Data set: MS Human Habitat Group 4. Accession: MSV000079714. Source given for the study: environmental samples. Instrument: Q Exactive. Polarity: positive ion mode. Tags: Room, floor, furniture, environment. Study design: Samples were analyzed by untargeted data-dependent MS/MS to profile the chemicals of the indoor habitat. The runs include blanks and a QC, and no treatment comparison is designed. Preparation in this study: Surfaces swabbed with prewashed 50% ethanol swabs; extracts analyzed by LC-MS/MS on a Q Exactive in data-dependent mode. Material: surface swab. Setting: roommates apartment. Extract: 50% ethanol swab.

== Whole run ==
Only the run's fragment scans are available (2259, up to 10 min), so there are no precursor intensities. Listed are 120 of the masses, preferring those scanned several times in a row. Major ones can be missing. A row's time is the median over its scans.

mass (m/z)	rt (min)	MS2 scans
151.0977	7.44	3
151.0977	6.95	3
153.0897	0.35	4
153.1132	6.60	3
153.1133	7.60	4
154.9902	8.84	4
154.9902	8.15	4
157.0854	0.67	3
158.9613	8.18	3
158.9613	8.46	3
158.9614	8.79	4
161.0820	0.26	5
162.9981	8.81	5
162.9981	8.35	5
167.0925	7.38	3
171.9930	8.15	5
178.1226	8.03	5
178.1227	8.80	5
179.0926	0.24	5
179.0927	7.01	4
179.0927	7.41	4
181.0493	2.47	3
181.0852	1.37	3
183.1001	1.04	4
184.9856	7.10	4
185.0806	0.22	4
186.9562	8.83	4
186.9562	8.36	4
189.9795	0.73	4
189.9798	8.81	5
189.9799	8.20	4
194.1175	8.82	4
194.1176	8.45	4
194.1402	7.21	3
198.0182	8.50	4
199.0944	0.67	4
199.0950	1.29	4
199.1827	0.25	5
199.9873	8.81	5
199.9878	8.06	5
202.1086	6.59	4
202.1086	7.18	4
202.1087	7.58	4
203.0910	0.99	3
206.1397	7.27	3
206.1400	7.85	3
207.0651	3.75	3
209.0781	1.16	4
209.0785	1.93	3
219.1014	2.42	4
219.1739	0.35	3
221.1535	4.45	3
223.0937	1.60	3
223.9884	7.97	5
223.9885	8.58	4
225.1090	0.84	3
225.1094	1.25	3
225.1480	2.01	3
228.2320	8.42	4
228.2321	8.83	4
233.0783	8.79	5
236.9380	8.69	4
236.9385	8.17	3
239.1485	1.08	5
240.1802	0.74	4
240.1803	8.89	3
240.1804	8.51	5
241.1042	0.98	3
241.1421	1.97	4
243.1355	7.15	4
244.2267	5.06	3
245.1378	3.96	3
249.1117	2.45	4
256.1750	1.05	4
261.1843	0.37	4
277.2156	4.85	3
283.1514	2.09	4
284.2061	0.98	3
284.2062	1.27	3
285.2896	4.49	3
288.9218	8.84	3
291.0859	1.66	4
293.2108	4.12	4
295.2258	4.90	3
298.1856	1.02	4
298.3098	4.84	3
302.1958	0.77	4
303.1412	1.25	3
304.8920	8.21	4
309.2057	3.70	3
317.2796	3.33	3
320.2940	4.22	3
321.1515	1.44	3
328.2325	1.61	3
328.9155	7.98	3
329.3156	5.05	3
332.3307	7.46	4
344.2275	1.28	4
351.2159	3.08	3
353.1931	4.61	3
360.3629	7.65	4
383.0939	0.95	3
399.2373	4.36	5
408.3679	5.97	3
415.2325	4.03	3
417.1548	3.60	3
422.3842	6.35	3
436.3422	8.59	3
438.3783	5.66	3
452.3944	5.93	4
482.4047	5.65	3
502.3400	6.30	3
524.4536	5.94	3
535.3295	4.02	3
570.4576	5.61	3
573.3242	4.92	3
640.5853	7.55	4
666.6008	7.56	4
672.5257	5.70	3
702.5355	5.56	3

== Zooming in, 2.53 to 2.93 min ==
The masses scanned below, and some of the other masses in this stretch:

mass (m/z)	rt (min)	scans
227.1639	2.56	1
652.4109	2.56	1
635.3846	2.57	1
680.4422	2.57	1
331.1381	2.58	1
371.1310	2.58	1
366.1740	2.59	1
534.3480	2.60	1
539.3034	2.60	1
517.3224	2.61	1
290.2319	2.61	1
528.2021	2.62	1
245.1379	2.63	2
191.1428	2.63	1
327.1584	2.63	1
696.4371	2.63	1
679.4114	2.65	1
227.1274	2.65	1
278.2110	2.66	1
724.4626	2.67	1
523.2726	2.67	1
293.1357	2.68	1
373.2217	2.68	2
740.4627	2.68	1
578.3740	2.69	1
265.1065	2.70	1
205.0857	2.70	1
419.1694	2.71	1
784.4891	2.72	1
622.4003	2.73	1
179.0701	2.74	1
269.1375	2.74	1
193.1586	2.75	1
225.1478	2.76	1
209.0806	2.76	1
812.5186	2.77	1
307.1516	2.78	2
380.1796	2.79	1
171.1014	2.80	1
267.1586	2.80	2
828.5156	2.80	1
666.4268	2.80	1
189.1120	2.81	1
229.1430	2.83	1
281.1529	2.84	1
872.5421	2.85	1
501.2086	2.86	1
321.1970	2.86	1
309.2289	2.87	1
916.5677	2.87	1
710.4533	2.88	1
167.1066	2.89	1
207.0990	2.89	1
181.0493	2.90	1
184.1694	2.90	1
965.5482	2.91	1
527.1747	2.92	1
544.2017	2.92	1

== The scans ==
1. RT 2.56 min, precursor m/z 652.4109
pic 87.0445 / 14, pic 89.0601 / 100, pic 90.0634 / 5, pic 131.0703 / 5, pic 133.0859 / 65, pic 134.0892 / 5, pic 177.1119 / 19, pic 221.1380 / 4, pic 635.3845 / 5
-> Level 3: C28H58O15 | [M+NH4]+ | HO-PEG14-OH or isomer | OCCOCCOCCOCCOCCOCCOCCOCCOCCOCCOCCOCCOCCOCCO.
Peaks: m/z 87.0445 C4H7O2+; m/z 89.0601 C4H9O2+; m/z 131.0703 C6H11O3+; m/z 133.0859 C6H13O3+; m/z 177.1119 C8H17O4+; m/z 221.1380 C10H21O5+

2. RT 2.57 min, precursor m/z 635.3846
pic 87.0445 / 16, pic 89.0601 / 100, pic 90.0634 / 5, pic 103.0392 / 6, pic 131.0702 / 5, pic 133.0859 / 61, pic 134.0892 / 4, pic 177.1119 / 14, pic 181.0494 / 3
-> Comes out with scan 1, and together they fit one molecule, C28H58O15, as [M+NH4]+ there and [M+H]+ here. [M+H]+ of C28H58O15, probably HO-PEG14-OH, OCCOCCOCCOCCOCCOCCOCCOCCOCCOCCOCCOCCOCCOCCO. (p = 0.83). Likely class: Organooxygen compounds.
Chance of each structure for C28H58O15 [M+H]+: HO-PEG14-OH, OCCOCCOCCOCCOCCOCCOCCOCCOCCOCCOCCOCCOCCOCCO, p=0.83; something else, p=0.17
Peaks: m/z 87.0445 C4H7O2+; m/z 89.0601 C4H9O2+ from *CCOCCO; m/z 103.0392 C4H7O3+; m/z 131.0702 C6H11O3+; m/z 133.0859 C6H13O3+ from *CCOCCOCCO; m/z 177.1119 C8H17O4+ from *CCOCCOCCOCCO

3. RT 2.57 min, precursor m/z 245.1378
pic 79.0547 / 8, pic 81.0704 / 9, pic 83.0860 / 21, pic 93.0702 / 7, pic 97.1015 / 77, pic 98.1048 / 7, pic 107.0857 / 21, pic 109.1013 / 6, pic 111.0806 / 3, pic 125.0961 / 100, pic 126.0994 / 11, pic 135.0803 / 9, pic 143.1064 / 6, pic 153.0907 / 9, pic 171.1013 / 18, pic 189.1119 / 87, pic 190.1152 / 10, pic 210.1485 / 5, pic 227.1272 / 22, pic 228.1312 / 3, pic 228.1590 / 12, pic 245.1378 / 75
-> Ion formula C12H21O5+; adduct and structure open. (p = 0.99).
Peaks: m/z 79.0547 C6H7+; m/z 81.0704 C6H9+; m/z 83.0860 C6H11+; m/z 93.0702 C7H9+; m/z 97.1015 C7H13+; m/z 107.0857 C8H11+; m/z 109.1013 C8H13+; m/z 125.0961 C8H13O+; m/z 135.0803 C9H11O+; m/z 143.1064 C8H15O2+; m/z 153.0907 C9H13O2+; m/z 171.1013 C9H15O3+; m/z 189.1119 C9H17O4+; m/z 227.1272 C12H19O4+; m/z 245.1378 precursor

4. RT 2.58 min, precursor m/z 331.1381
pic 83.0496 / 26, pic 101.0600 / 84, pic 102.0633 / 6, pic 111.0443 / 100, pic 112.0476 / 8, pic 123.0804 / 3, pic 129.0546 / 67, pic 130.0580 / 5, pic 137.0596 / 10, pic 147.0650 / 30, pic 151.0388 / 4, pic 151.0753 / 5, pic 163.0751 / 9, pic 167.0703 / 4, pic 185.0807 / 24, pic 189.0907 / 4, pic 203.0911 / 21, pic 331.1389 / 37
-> Best ion formula, uncertain: C15H23O8+. (p = 0.59).
Peaks: m/z 83.0496 C5H7O+; m/z 101.0600 C5H9O2+; m/z 111.0443 C6H7O2+; m/z 129.0546 C6H9O3+; m/z 137.0596 C8H9O2+; m/z 147.0650 C6H11O4+; m/z 151.0753 C9H11O2+; m/z 163.0751 C10H11O2+; m/z 185.0807 C9H13O4+; m/z 203.0911 C9H15O5+; m/z 331.1389 precursor

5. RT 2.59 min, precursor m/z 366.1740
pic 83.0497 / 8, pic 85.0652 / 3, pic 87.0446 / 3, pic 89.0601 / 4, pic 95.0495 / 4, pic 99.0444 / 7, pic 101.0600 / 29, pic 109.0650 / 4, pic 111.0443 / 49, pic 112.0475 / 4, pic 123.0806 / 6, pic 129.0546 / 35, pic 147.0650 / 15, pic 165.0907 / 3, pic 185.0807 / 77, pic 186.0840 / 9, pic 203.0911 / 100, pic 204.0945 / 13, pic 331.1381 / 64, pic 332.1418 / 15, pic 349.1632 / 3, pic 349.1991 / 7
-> Likely formula C15H24O9 ([M+NH4]+, ion C15H28NO9+). (p = 0.98).
Chance of each structure for C15H24O9 [M+NH4]+: O=C(O)CCCCC(=O)OCC(CO)OC(=O)CCCCC(=O)O, p=0.30; O=C(O)CCCCC(=O)OCC(O)COC(=O)CCCCC(=O)O (in silico), p=0.10; something else, p=0.60
Peaks: m/z 83.0497 C5H7O+; m/z 89.0601 C4H9O2+; m/z 99.0444 C5H7O2+; m/z 101.0600 C5H9O2+; m/z 109.0650 C7H9O+; m/z 111.0443 C6H7O2+; m/z 123.0806 C8H11O+; m/z 129.0546 C6H9O3+; m/z 147.0650 C6H11O4+; m/z 185.0807 C9H13O4+; m/z 203.0911 C9H15O5+; m/z 331.1381 C15H23O8+

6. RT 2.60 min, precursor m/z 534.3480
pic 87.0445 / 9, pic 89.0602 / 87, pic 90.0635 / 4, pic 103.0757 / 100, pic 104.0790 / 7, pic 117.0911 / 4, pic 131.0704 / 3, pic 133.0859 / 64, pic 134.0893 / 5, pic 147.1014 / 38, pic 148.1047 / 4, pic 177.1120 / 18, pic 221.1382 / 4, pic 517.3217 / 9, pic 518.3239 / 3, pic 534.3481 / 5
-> [M+NH4]+ of C23H48O12, probably COCCOCCOCCOCCOCCOCCOCCOCCOCCOCCOCCO. (p = 0.77). Likely class: Organooxygen compounds.
Chance of each structure for C23H48O12 [M+NH4]+: COCCOCCOCCOCCOCCOCCOCCOCCOCCOCCOCCO, p=0.77; something else, p=0.23
Peaks: m/z 87.0445 C4H7O2+; m/z 89.0602 C4H9O2+; m/z 103.0757 C5H11O2+ from *CCOCCOC; m/z 117.0911 C6H13O2+; m/z 133.0859 C6H13O3+; m/z 147.1014 C7H15O3+ from *CCOCCOCCOC; m/z 177.1120 C8H17O4+; m/z 517.3217 C23H49O12+; m/z 534.3481 precursor

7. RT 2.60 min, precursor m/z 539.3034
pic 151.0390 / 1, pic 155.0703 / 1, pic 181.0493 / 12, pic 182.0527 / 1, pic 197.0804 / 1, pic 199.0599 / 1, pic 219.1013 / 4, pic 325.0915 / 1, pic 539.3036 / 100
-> Appears at about the same time as scan 6, and together they fit one molecule, C23H48O12, as [M+NH4]+ there and [M+Na]+ here. Tentatively COCCOCCOCCOCCOCCOCCOCCOCCOCCOCCOCCO (C23H48O12, [M+Na]+). (p = 0.64). Likely class: Organooxygen compounds. This ion alone may not settle the call.
Peaks: m/z 151.0390 C8H7O3+; m/z 155.0703 C8H11O3+; m/z 181.0493 C9H9O4+; m/z 197.0804 C10H13O4+; m/z 199.0599 C9H11O5+; m/z 219.1013 C13H15O3+; m/z 539.3036 precursor

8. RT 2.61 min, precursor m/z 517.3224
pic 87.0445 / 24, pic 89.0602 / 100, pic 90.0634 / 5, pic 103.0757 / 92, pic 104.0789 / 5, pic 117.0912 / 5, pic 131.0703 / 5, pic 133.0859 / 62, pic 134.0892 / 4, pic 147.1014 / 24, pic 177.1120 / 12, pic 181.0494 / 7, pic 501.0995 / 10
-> Elutes with scan 6, and the two masses fit one molecule, C23H48O12, as [M+NH4]+ there and [M+H]+ here. Tentatively COCCOCCOCCOCCOCCOCCOCCOCCOCCOCCOCCO (C23H48O12, [M+H]+). (p = 0.69).
Chance of each structure for C23H48O12 [M+H]+: COCCOCCOCCOCCOCCOCCOCCOCCOCCOCCOCCO, p=0.69; something else, p=0.31
Peaks: m/z 87.0445 C4H7O2+; m/z 89.0602 C4H9O2+; m/z 103.0757 C5H11O2+; m/z 117.0912 C6H13O2+; m/z 131.0703 C6H11O3+; m/z 133.0859 C6H13O3+; m/z 147.1014 C7H15O3+; m/z 177.1120 C8H17O4+; m/z 181.0494 C9H9O4+

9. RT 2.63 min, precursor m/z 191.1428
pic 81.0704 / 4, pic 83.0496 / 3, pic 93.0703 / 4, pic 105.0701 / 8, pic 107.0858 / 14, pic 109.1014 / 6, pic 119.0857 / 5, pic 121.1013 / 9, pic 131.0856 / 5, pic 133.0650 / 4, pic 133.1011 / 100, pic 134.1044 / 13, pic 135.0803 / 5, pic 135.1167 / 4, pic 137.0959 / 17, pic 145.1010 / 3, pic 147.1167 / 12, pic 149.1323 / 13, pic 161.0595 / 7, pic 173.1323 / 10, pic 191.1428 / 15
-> Ion formula C13H19O+; adduct and structure open. (p = 1.00).
Peaks: m/z 93.0703 C7H9+; m/z 105.0701 C8H9+; m/z 107.0858 C8H11+; m/z 109.1014 C8H13+; m/z 119.0857 C9H11+; m/z 121.1013 C9H13+; m/z 131.0856 C10H11+; m/z 133.0650 C9H9O+; m/z 133.1011 C10H13+; m/z 135.0803 C9H11O+; m/z 135.1167 C10H15+; m/z 137.0959 C9H13O+; m/z 147.1167 C11H15+; m/z 149.1323 C11H17+; m/z 173.1323 C13H17+; m/z 191.1428 precursor

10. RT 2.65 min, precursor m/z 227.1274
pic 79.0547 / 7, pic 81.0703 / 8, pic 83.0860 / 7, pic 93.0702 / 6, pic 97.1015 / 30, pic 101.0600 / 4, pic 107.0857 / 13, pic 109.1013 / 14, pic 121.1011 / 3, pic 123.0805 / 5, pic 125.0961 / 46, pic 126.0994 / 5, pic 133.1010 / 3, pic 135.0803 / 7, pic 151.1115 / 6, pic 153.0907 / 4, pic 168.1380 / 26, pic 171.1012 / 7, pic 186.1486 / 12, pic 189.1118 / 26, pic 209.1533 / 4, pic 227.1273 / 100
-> Ion formula C12H19O4+; adduct and structure open. (p = 1.00).
Peaks: m/z 79.0547 C6H7+; m/z 81.0703 C6H9+; m/z 83.0860 C6H11+; m/z 93.0702 C7H9+; m/z 97.1015 C7H13+; m/z 101.0600 C5H9O2+; m/z 107.0857 C8H11+; m/z 109.1013 C8H13+; m/z 121.1011 C9H13+; m/z 123.0805 C8H11O+; m/z 125.0961 C8H13O+; m/z 133.1010 C10H13+; m/z 135.0803 C9H11O+; m/z 151.1115 C10H15O+; m/z 153.0907 C9H13O2+; m/z 171.1012 C9H15O3+; m/z 189.1118 C9H17O4+; m/z 227.1273 precursor

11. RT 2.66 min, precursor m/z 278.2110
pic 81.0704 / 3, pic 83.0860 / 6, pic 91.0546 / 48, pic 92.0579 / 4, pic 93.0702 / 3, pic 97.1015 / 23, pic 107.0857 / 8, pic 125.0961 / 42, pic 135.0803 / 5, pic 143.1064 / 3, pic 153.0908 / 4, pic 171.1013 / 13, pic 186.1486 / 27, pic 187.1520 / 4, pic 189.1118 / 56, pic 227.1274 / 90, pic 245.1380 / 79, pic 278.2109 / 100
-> Likely formula C17H28NO2 ([M]+, ion C17H28NO2+).

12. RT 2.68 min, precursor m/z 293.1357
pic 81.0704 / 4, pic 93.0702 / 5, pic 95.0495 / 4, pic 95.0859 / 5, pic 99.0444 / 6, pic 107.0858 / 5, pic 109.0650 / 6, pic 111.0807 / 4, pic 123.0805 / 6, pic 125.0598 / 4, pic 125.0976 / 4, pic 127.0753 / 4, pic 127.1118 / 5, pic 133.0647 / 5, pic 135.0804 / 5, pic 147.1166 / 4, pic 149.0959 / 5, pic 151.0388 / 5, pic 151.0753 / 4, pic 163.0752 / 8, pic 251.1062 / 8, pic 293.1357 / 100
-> Best ion formula, uncertain: C14H22NaO5+. (p = 0.57).
Peaks: m/z 81.0704 C6H9+; m/z 93.0702 C7H9+; m/z 95.0495 C6H7O+; m/z 95.0859 C7H11+; m/z 99.0444 C5H7O2+; m/z 107.0858 C8H11+; m/z 109.0650 C7H9O+; m/z 111.0807 C7H11O+; m/z 123.0805 C8H11O+; m/z 125.0598 C7H9O2+; m/z 127.0753 C7H11O2+; m/z 127.1118 C8H15O+; m/z 133.0647 C9H9O+; m/z 135.0804 C9H11O+; m/z 147.1166 C11H15+; m/z 149.0959 C10H13O+; m/z 151.0388 C8H7O3+; m/z 151.0753 C9H11O2+; m/z 163.0752 C10H11O2+; m/z 293.1357 precursor

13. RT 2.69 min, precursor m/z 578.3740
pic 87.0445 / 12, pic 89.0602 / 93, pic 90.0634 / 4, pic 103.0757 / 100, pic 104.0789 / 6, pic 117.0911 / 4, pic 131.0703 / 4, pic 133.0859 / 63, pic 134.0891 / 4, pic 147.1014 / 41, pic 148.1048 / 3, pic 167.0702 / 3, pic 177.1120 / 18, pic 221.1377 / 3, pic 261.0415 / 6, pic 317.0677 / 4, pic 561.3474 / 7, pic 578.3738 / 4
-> [M+NH4]+ of C25H52O13, probably COCCOCCOCCOCCOCCOCCOCCOCCOCCOCCOCCOCCO. (p = 0.70). Likely class: Organooxygen compounds.
Chance of each structure for C25H52O13 [M+NH4]+: COCCOCCOCCOCCOCCOCCOCCOCCOCCOCCOCCOCCO, p=0.70; something else, p=0.30
Peaks: m/z 87.0445 C4H7O2+; m/z 89.0602 C4H9O2+; m/z 103.0757 C5H11O2+ from *CCOCCOC; m/z 117.0911 C6H13O2+; m/z 133.0859 C6H13O3+; m/z 147.1014 C7H15O3+ from *CCOCCOCCOC; m/z 177.1120 C8H17O4+; m/z 561.3474 C25H53O13+; m/z 578.3738 precursor

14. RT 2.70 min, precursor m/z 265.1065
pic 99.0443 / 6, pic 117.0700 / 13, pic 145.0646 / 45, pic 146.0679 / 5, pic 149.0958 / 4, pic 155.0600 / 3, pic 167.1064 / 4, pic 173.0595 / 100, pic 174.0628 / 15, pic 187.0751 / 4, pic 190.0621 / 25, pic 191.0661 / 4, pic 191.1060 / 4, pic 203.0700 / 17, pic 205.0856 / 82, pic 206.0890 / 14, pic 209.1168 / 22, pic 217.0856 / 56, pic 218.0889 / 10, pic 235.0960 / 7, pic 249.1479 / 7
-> Ion formula C14H17O5+; adduct and structure open. (p = 1.00).
Peaks: m/z 99.0443 C5H7O2+; m/z 117.0700 C9H9+; m/z 145.0646 C10H9O+; m/z 173.0595 C11H9O2+; m/z 190.0621 C11H10O3+•; m/z 203.0700 C12H11O3+; m/z 205.0856 C12H13O3+; m/z 209.1168 C12H17O3+; m/z 217.0856 C13H13O3+; m/z 235.0960 C13H15O4+

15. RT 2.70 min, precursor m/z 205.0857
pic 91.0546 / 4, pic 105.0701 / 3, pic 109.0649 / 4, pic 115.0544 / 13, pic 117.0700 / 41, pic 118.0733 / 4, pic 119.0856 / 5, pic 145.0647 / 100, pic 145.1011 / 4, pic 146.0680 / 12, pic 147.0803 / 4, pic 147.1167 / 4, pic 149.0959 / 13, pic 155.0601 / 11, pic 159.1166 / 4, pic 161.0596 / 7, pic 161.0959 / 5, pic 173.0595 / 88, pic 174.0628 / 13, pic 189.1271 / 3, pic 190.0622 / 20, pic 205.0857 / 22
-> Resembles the [M+H-H2O]+ spectrum of Sinapyl alcohol (COc1cc(C=CCO)cc(OC)c1O, m/z 193.0859); the precursor differs by +C. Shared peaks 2, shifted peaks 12. Ion formula C12H13O3+. The formula is firmer than the structure.
Peaks: m/z 91.0546 C7H7+; m/z 105.0701 C8H9+; m/z 109.0649 C7H9O+; m/z 115.0544 C9H7+; m/z 117.0700 C9H9+; m/z 119.0856 C9H11+; m/z 145.0647 C10H9O+; m/z 147.0803 C10H11O+; m/z 161.0596 C10H9O2+; m/z 173.0595 C11H9O2+; m/z 190.0622 C11H10O3+•; m/z 205.0857 precursor

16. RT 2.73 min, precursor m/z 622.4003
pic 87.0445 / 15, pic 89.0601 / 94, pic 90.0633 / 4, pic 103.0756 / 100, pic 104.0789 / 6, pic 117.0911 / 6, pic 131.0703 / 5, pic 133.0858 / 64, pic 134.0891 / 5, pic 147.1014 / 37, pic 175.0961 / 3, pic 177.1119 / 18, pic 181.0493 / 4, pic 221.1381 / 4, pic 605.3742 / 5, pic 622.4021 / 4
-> Tentatively COCCOCCOCCOCCOCCOCCOCCOCCOCCOCCOCCOCCOCCO (C27H56O14, [M+NH4]+). (p = 0.65). Likely class: Organooxygen compounds.
Chance of each structure for C27H56O14 [M+NH4]+: COCCOCCOCCOCCOCCOCCOCCOCCOCCOCCOCCOCCOCCO, p=0.65; something else, p=0.35
Peaks: m/z 87.0445 C4H7O2+; m/z 89.0601 C4H9O2+; m/z 103.0756 C5H11O2+; m/z 117.0911 C6H13O2+; m/z 131.0703 C6H11O3+; m/z 133.0858 C6H13O3+; m/z 147.1014 C7H15O3+; m/z 177.1119 C8H17O4+; m/z 605.3742 C27H57O14+; m/z 622.4021 precursor

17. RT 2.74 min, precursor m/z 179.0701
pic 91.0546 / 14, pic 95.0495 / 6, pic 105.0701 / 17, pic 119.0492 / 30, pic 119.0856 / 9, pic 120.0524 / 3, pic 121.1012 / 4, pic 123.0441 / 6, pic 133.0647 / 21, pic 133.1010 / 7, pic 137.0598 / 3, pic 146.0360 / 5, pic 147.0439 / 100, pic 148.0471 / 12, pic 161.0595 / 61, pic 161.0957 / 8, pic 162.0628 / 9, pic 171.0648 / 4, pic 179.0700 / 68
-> Level 2: Coniferyl aldehyde | C10H10O3 | [M+H]+ | Oc1ccc(C=CC=O)cc1OC A positional isomer or stereoisomer could give the same spectrum.
Peaks: m/z 91.0546 C7H7+ benzyl/tropylium; m/z 95.0495 C6H7O+; m/z 105.0701 C8H9+; m/z 119.0492 C8H7O+; m/z 123.0441 C7H7O2+ from *c1ccc(O)c(OC)c1; m/z 133.0647 C9H9O+; m/z 137.0598 C8H9O2+; m/z 147.0439 C9H7O2+ coumaroyl acylium; m/z 161.0595 C10H9O2+; m/z 179.0700 precursor

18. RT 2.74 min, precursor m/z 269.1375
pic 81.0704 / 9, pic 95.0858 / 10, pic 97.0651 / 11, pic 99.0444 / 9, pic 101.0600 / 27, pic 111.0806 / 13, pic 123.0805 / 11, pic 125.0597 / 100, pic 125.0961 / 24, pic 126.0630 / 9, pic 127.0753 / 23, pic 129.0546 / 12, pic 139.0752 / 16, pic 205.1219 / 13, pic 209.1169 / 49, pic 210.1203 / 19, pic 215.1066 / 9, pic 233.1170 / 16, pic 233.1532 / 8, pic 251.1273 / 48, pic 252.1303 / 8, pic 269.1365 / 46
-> Ion formula C14H21O5+; adduct and structure open. (p = 0.98).
Peaks: m/z 81.0704 C6H9+; m/z 95.0858 C7H11+; m/z 97.0651 C6H9O+; m/z 99.0444 C5H7O2+; m/z 101.0600 C5H9O2+; m/z 111.0806 C7H11O+; m/z 123.0805 C8H11O+; m/z 125.0597 C7H9O2+; m/z 125.0961 C8H13O+; m/z 127.0753 C7H11O2+; m/z 129.0546 C6H9O3+; m/z 139.0752 C8H11O2+; m/z 205.1219 C13H17O2+; m/z 209.1169 C12H17O3+; m/z 215.1066 C14H15O2+; m/z 233.1170 C14H17O3+; m/z 251.1273 C14H19O4+; m/z 269.1365 precursor

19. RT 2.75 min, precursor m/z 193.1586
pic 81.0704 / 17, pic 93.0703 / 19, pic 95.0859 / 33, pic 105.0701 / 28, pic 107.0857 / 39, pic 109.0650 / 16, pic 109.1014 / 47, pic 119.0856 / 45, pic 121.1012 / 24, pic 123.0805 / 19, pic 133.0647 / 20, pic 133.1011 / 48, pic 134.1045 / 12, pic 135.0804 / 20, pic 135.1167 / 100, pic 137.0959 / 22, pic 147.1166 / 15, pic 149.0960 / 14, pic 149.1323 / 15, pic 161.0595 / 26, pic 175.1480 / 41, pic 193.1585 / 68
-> Ion formula C13H21O+; adduct and structure open. (p = 1.00).
Peaks: m/z 81.0704 C6H9+; m/z 93.0703 C7H9+; m/z 95.0859 C7H11+; m/z 105.0701 C8H9+; m/z 107.0857 C8H11+; m/z 109.0650 C7H9O+; m/z 109.1014 C8H13+; m/z 119.0856 C9H11+; m/z 121.1012 C9H13+; m/z 123.0805 C8H11O+; m/z 133.1011 C10H13+; m/z 135.0804 C9H11O+; m/z 135.1167 C10H15+; m/z 137.0959 C9H13O+; m/z 147.1166 C11H15+; m/z 149.0960 C10H13O+; m/z 149.1323 C11H17+; m/z 175.1480 C13H19+; m/z 193.1585 precursor

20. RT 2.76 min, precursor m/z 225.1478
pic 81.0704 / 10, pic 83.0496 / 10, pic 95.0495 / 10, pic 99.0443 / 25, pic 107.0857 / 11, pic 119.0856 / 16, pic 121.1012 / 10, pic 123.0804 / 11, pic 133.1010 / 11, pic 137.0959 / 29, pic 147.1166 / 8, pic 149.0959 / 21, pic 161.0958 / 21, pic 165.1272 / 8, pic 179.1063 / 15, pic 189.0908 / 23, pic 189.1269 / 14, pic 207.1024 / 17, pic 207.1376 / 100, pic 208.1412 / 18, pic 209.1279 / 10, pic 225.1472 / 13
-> Ion formula C13H21O3+; adduct and structure open. (p = 1.00).
Peaks: m/z 81.0704 C6H9+; m/z 83.0496 C5H7O+; m/z 95.0495 C6H7O+; m/z 99.0443 C5H7O2+; m/z 107.0857 C8H11+; m/z 119.0856 C9H11+; m/z 121.1012 C9H13+; m/z 123.0804 C8H11O+; m/z 133.1010 C10H13+; m/z 137.0959 C9H13O+; m/z 147.1166 C11H15+; m/z 149.0959 C10H13O+; m/z 161.0958 C11H13O+; m/z 165.1272 C11H17O+; m/z 179.1063 C11H15O2+; m/z 189.1269 C13H17O+; m/z 207.1376 C13H19O2+; m/z 225.1472 precursor

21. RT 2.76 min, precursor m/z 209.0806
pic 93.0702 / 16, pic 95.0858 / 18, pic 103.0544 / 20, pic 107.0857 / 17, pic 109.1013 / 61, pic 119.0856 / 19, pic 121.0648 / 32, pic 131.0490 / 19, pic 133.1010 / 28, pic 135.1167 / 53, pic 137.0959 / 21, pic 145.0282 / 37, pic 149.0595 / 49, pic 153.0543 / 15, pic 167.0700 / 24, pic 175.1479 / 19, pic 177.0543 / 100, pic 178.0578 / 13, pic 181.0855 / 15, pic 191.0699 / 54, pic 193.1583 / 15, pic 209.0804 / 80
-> Ion formula C11H13O4+; adduct and structure open. (p = 1.00).
Peaks: m/z 93.0702 C7H9+; m/z 95.0858 C7H11+; m/z 103.0544 C8H7+; m/z 107.0857 C8H11+; m/z 109.1013 C8H13+; m/z 119.0856 C9H11+; m/z 121.0648 C8H9O+; m/z 131.0490 C9H7O+; m/z 137.0959 C9H13O+; m/z 145.0282 C9H5O2+; m/z 149.0595 C9H9O2+; m/z 153.0543 C8H9O3+; m/z 167.0700 C9H11O3+; m/z 177.0543 C10H9O3+; m/z 181.0855 C10H13O3+; m/z 191.0699 C11H11O3+; m/z 209.0804 precursor

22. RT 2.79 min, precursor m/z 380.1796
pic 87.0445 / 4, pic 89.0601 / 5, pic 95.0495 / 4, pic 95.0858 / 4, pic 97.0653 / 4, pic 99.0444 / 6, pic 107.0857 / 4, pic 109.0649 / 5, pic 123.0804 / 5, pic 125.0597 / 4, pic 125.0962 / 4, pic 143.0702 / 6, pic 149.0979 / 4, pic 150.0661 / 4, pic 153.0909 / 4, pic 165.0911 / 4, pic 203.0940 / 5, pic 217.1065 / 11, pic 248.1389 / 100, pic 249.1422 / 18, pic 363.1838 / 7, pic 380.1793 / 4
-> Mass differences fit C5H8O4 to 248.1389. By mass alone: 143.0702 C7H11O3+, 99.0444 C5H7O2+, 89.0601 C4H9O2+. Formula: undetermined. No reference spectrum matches.

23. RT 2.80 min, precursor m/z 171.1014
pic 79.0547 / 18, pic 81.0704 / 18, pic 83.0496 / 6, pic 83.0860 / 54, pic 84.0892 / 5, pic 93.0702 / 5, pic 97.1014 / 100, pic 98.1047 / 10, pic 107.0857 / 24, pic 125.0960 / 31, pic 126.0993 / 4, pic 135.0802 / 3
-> Ion formula C9H15O3+; adduct and structure open. (p = 1.00).
Peaks: m/z 79.0547 C6H7+; m/z 81.0704 C6H9+; m/z 83.0496 C5H7O+; m/z 83.0860 C6H11+; m/z 93.0702 C7H9+; m/z 97.1014 C7H13+; m/z 107.0857 C8H11+; m/z 125.0960 C8H13O+

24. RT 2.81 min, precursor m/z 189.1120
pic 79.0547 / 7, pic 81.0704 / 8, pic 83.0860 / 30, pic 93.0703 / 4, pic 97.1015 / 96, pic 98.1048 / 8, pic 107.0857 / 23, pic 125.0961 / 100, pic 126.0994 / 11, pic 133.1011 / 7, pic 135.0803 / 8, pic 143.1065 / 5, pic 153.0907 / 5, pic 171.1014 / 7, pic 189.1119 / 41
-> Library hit: Azelaic acid; C9H16O4; [M+H]+; O=C(O)CCCCCCCC(=O)O. Belongs to Fatty Acyls.
Peaks: m/z 79.0547 C6H7+; m/z 81.0704 C6H9+; m/z 83.0860 C6H11+; m/z 93.0703 C7H9+; m/z 97.1015 C7H13+; m/z 107.0857 C8H11+; m/z 125.0961 C8H13O+; m/z 135.0803 C9H11O+; m/z 143.1065 C8H15O2+; m/z 153.0907 C9H13O2+; m/z 171.1014 C9H15O3+; m/z 189.1119 precursor

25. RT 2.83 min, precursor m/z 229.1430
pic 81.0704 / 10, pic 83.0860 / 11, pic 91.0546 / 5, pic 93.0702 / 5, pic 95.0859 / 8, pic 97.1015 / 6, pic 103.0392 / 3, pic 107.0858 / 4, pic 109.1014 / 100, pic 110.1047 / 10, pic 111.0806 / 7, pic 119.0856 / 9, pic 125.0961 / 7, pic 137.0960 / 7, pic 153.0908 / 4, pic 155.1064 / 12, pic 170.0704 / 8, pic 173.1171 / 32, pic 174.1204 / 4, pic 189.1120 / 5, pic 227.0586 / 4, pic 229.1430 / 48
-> Likely formula C12H20O4 ([M+H]+, ion C12H21O4+). (p = 0.92).
Peaks: m/z 81.0704 C6H9+; m/z 83.0860 C6H11+; m/z 91.0546 C7H7+; m/z 93.0702 C7H9+; m/z 95.0859 C7H11+; m/z 97.1015 C7H13+; m/z 107.0858 C8H11+; m/z 109.1014 C8H13+; m/z 111.0806 C7H11O+; m/z 119.0856 C9H11+; m/z 125.0961 C8H13O+; m/z 137.0960 C9H13O+; m/z 153.0908 C9H13O2+; m/z 155.1064 C9H15O2+; m/z 173.1171 C9H17O3+; m/z 189.1120 C9H17O4+; m/z 229.1430 precursor

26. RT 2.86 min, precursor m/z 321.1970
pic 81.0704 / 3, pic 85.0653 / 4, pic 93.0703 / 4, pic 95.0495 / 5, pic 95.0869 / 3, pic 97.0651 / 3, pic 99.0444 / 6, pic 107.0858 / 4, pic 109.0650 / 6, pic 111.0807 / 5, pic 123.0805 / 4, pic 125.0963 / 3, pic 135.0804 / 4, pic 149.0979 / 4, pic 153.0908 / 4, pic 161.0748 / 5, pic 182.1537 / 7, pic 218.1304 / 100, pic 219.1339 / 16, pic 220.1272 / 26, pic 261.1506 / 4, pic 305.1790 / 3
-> By mass alone: 111.0807 C7H11O+, 109.0650 C7H9O+, 99.0444 C5H7O2+, 95.0495 C6H7O+. Formula: undetermined. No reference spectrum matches.

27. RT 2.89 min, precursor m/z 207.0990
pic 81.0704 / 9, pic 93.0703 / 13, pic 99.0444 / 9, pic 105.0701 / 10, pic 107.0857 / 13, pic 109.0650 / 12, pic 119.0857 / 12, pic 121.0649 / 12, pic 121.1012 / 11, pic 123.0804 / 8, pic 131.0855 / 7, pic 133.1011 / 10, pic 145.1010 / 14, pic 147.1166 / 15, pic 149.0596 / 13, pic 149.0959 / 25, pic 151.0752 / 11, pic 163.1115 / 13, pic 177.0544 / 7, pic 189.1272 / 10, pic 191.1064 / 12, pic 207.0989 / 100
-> Likely formula C10H16O3 ([M+Na]+, ion C10H16NaO3+). This ion alone may not settle the call. (p = 0.85).
Peaks: m/z 81.0704 C6H9+; m/z 93.0703 C7H9+; m/z 99.0444 C5H7O2+; m/z 105.0701 C8H9+; m/z 107.0857 C8H11+; m/z 109.0650 C7H9O+; m/z 119.0857 C9H11+; m/z 121.0649 C8H9O+; m/z 121.1012 C9H13+; m/z 123.0804 C8H11O+; m/z 131.0855 C10H11+; m/z 133.1011 C10H13+; m/z 149.0959 C10H13O+; m/z 151.0752 C9H11O2+; m/z 207.0989 precursor

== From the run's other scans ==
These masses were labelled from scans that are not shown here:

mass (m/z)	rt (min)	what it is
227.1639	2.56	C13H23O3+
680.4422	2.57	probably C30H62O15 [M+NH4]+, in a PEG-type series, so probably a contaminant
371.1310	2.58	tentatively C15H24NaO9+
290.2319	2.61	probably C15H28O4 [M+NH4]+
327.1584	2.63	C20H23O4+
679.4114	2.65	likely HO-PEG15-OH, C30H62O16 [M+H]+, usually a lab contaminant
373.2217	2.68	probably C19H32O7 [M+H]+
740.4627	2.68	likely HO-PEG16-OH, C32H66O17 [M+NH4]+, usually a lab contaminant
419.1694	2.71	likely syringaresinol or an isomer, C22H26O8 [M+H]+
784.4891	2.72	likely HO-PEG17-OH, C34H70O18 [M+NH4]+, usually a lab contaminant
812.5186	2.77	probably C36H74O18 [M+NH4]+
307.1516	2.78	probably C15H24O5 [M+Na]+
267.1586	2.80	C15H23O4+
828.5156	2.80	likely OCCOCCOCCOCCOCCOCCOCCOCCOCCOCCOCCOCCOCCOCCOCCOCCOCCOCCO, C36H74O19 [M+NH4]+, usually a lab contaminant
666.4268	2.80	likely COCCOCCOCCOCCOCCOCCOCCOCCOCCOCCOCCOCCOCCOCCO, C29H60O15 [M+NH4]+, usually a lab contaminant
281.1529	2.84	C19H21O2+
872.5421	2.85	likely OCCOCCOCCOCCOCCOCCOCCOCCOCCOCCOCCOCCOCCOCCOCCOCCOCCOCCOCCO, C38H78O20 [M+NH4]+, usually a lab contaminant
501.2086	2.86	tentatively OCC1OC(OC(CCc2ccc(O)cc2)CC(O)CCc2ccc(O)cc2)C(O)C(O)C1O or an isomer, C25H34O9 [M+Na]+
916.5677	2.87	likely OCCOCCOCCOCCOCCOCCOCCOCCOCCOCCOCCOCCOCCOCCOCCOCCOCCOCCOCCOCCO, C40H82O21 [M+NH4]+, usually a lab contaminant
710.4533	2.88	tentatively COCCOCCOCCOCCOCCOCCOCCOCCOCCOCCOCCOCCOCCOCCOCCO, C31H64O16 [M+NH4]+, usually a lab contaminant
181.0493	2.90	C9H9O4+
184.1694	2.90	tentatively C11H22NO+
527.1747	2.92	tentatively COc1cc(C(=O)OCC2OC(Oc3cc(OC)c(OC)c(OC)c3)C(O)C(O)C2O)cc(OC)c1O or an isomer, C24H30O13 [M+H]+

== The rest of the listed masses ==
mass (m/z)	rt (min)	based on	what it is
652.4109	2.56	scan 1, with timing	probably [M+NH4]+ of the molecule that gives 635.3846 (likely HO-PEG14-OH), usually a lab contaminant
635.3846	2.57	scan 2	likely HO-PEG14-OH, C28H58O15 [M+H]+, usually a lab contaminant
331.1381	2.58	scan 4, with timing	probably [M+H-H2O]+ of the molecule that gives 366.1740 (C15H24O9)
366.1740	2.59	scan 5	probably C15H24O9 [M+NH4]+
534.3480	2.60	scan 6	likely COCCOCCOCCOCCOCCOCCOCCOCCOCCOCCOCCO, C23H48O12 [M+NH4]+, usually a lab contaminant
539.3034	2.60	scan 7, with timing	probably [M+Na]+ of the molecule that gives 534.3480 (likely COCCOCCOCCOCCOCCOCCOCCOCCOCCOCCOCCO), usually a lab contaminant
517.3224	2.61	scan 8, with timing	probably [M+H]+ of the molecule that gives 534.3480 (likely COCCOCCOCCOCCOCCOCCOCCOCCOCCOCCOCCO), usually a lab contaminant
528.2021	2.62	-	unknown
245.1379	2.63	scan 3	C12H21O5+
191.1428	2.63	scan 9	C13H19O+
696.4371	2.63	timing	probably [M+NH4]+ of the molecule that gives 679.4114 (likely HO-PEG15-OH), usually a lab contaminant
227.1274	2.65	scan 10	C12H19O4+
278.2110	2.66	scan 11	probably C17H28NO2 [M]+
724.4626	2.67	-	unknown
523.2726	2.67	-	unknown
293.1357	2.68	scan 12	tentatively C14H22NaO5+
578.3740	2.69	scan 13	likely COCCOCCOCCOCCOCCOCCOCCOCCOCCOCCOCCOCCO, C25H52O13 [M+NH4]+, usually a lab contaminant
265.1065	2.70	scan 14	C14H17O5+
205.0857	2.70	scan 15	C12H13O3+
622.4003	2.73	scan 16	tentatively COCCOCCOCCOCCOCCOCCOCCOCCOCCOCCOCCOCCOCCO, C27H56O14 [M+NH4]+, usually a lab contaminant
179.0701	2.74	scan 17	putatively Coniferyl aldehyde, C10H10O3 [M+H]+
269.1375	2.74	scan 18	C14H21O5+
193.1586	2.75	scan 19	C13H21O+
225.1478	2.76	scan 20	C13H21O3+
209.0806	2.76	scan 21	C11H13O4+
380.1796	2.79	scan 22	unknown
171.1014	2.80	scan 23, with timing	probably [M+H-H2O]+ of the molecule that gives 189.1120 (putatively Azelaic acid)
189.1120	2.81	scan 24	putatively Azelaic acid, C9H16O4 [M+H]+
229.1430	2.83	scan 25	probably C12H20O4 [M+H]+
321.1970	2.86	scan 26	unknown
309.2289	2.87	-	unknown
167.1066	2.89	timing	probably [M+H-H2O]+ of the molecule that gives 207.0990 (C10H16O3)
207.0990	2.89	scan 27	probably C10H16O3 [M+Na]+
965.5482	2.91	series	probably a PEG-type polymer or detergent, in a series 44.026 Da apart in neutral mass
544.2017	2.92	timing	probably [M+NH4]+ of the molecule that gives 527.1747 (C24H30O13)

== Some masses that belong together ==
- At 2.57 min, 2 masses probably come from one molecule, likely HO-PEG14-OH (C28H58O15), usually a lab contaminant: 635.3846 [M+H]+ and 652.4109 [M+NH4]+.
- At 2.59 min, 2 masses probably come from one molecule, C15H24O9: 366.1740 [M+NH4]+ and 331.1381 [M+H-H2O]+.
- At 2.60 min, 3 masses probably come from one molecule, likely COCCOCCOCCOCCOCCOCCOCCOCCOCCOCCOCCO (C23H48O12), usually a lab contaminant: 534.3480 [M+NH4]+, 517.3224 [M+H]+ and 539.3034 [M+Na]+.
- At 2.65 min, 2 masses probably come from one molecule, likely HO-PEG15-OH (C30H62O16), usually a lab contaminant: 679.4114 [M+H]+ and 696.4371 [M+NH4]+.
- At 2.81 min, 2 masses probably come from one molecule, putatively Azelaic acid (C9H16O4): 189.1120 [M+H]+ and 171.1014 [M+H-H2O]+.
- At 2.89 min, 2 masses probably come from one molecule, C10H16O3: 207.0990 [M+Na]+ and 167.1066 [M+H-H2O]+.
- At 2.92 min, 2 masses probably come from one molecule, tentatively COc1cc(C(=O)OCC2OC(Oc3cc(OC)c(OC)c(OC)c3)C(O)C(O)C2O)cc(OC)c1O or an isomer (C24H30O13): 527.1747 [M+H]+ and 544.2017 [M+NH4]+.